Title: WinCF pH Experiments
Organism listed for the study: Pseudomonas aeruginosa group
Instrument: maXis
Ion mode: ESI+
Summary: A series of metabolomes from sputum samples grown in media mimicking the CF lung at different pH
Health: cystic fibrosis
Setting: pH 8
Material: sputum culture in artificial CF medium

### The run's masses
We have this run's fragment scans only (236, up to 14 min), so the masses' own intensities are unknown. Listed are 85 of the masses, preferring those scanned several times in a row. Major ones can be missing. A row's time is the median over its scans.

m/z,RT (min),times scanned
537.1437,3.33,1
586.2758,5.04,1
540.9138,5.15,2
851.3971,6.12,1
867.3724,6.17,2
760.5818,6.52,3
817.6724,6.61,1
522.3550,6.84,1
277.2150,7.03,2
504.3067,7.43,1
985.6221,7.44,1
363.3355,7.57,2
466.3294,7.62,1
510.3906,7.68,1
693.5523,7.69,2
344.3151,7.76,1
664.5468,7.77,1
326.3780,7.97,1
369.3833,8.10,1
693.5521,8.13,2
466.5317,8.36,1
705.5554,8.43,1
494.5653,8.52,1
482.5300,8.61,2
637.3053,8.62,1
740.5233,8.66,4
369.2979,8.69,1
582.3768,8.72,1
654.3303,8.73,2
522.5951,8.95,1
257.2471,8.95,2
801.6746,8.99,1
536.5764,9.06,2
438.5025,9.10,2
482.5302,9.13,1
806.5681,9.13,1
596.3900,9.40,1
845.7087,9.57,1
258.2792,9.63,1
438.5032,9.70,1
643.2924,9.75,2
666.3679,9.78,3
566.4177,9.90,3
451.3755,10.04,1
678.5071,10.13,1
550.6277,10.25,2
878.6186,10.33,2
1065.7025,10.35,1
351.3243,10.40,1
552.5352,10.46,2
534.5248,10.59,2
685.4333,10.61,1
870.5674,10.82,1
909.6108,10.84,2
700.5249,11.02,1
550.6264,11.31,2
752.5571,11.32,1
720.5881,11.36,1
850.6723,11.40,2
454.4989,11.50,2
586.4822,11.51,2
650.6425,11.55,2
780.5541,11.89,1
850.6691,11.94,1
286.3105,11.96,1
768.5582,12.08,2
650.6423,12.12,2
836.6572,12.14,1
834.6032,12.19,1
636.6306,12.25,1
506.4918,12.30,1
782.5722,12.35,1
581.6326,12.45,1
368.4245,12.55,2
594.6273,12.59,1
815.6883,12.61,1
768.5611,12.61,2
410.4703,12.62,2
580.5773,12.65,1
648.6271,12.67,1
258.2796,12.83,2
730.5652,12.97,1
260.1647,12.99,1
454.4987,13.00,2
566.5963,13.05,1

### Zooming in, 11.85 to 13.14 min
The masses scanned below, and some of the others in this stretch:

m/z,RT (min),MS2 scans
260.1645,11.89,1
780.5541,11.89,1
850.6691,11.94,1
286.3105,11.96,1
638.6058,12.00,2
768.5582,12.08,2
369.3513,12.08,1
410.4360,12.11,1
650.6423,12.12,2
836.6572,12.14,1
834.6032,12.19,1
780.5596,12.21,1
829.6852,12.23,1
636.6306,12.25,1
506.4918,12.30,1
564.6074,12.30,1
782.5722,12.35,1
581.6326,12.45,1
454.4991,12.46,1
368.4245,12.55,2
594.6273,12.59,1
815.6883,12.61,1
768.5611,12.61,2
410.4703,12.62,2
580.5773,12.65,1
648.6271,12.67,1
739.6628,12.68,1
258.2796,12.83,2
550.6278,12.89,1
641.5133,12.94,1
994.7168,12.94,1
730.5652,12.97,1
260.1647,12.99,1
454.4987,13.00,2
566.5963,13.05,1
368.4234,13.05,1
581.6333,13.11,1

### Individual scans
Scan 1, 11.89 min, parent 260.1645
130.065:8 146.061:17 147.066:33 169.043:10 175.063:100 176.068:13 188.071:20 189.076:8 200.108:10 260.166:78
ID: Peaks explained: 188.071 C11H10NO2+, 146.061 C9H8NO+, 130.065 C9H8N+. [M+H]+ of C16H21NO2; probably 2-heptyl-3-hydroxy-4(1H)-Quinolone, CCCCCCCc1nc2ccccc2c(O)c1O or a near isomer. Likely class: Quinolines and derivatives.
Chance of each structure for C16H21NO2 [M+H]+:
- 43% 2-heptyl-3-hydroxy-4(1H)-Quinolone, CCCCCCCc1nc2ccccc2c(O)c1O
- 57% none of these

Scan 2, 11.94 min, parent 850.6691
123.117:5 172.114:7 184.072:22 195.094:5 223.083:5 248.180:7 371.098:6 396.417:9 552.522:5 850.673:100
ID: Level 3: PC O-42:5 | C50H92NO7P | [M+H]+. Sum composition; the individual chains are not resolved.

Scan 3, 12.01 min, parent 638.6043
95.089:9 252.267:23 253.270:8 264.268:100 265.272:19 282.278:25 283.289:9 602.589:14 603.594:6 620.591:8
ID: Assigned ions: 602.589 C40H76NO2+, 282.278 C18H36NO+, 264.268 C18H34N+, 252.267 C17H34N+. Tentatively the lipid Cer 40:1;O3 (C40H79NO4, [M+H]+).

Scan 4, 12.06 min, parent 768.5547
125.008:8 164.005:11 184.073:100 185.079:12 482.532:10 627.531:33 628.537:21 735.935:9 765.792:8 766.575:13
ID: Ion formula C43H79NO8P+; adduct and structure open. Likely class: Glycerophospholipids.

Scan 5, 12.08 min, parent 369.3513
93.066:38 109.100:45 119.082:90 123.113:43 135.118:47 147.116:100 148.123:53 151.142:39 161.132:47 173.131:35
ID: Ion formula C27H45+; adduct and structure open.

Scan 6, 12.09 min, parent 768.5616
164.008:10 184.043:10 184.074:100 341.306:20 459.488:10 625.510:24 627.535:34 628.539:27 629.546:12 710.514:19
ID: Not annotated.

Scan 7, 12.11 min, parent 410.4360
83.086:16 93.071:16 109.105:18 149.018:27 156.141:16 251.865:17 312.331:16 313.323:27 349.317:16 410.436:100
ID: Ion formula probably C27H56NO+. This scan alone may not settle the call.

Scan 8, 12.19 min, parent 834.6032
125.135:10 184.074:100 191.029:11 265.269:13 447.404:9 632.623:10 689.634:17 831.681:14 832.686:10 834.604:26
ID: Fragment formulas: 447.404 C26H55O5+, 184.074 C5H15NO4P+. [M+H]+ of PC 40:6, C48H84NO8P (rule-based lipid annotation). Only the total of carbons and double bonds is known.

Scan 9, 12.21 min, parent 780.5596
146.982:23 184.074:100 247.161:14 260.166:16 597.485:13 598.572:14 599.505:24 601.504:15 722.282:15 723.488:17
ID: Tentatively the lipid PC 36:5 (C44H78NO8P, [M+H]+). This scan alone may not settle the call.

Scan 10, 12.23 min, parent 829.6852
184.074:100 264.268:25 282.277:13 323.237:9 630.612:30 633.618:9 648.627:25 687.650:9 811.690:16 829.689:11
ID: Not annotated.

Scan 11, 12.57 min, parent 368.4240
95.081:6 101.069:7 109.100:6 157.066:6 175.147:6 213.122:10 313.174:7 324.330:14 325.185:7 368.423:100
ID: Ion formula probably C25H54N+. This scan alone may not settle the call.

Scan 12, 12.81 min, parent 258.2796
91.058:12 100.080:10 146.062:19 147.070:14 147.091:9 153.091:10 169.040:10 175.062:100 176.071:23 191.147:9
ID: Ion formula probably C16H36NO+. Some main peaks are unassigned, so the spectrum may be mixed.

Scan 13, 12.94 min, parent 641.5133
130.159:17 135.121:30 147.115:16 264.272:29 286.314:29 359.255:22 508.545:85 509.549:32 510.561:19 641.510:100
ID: Small ions: 130.159 C8H20N+.

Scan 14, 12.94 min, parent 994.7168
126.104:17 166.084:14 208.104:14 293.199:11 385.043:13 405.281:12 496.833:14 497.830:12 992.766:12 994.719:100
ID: Ion formula probably C54H101NNaO13+. This ion alone may not settle the call.

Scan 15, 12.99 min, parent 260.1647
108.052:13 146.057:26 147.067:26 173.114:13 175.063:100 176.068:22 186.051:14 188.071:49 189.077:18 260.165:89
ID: Ion C16H22NO2+, likely [M+H]+ of C16H21NO2; structure open. Likely class: Quinolines and derivatives.
Chance of each structure for C16H21NO2 [M+H]+:
- 21% 2-heptyl-3-hydroxy-4(1H)-Quinolone, CCCCCCCc1nc2ccccc2c(O)c1O
- 79% none of these

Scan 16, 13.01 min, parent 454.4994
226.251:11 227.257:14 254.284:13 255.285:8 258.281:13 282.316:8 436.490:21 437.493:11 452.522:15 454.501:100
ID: Losses from the precursor: H2O to 436.490. Ion formula probably C30H64NO+. This scan alone may not settle the call.

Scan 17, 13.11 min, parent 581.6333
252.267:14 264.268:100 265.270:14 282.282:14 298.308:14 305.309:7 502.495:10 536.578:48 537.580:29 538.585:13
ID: Formula candidates: C38H81N2O+, score 0.11.

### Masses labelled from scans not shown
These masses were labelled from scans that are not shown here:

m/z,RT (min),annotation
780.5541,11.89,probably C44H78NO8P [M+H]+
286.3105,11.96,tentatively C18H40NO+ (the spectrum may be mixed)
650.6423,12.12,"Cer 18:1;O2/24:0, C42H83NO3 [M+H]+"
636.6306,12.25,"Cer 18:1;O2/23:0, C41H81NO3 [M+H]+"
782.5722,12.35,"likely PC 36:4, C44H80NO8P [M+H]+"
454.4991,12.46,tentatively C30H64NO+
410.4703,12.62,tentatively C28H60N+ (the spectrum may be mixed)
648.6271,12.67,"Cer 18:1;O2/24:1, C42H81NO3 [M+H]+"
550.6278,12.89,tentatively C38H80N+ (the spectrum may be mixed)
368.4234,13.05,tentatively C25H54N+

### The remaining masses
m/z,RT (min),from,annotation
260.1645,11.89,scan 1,"likely 2-heptyl-3-hydroxy-4(1H)-Quinolone or an isomer, C16H21NO2 [M+H]+"
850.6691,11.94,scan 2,"PC O-42:5, C50H92NO7P [M+H]+"
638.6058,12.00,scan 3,"tentatively Cer 40:1;O3, C40H79NO4 [M+H]+"
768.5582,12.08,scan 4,C43H79NO8P+
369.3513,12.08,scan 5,probably C27H45+
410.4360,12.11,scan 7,tentatively C27H56NO+
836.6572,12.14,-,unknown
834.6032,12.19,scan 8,"PC 40:6, C48H84NO8P [M+H]+"
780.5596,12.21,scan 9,"tentatively PC 36:5, C44H78NO8P [M+H]+"
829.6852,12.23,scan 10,unknown
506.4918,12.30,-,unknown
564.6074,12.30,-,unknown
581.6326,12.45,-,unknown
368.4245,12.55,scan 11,tentatively C25H54N+
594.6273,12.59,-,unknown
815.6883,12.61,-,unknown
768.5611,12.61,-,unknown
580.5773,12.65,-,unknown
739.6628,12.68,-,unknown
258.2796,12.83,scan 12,tentatively C16H36NO+ (the spectrum may be mixed)
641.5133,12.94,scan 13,unknown
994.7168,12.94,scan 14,tentatively C54H101NNaO13+
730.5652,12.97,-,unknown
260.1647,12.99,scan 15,probably C16H21NO2 [M+H]+
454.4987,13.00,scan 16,tentatively C30H64NO+
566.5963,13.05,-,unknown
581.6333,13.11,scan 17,unknown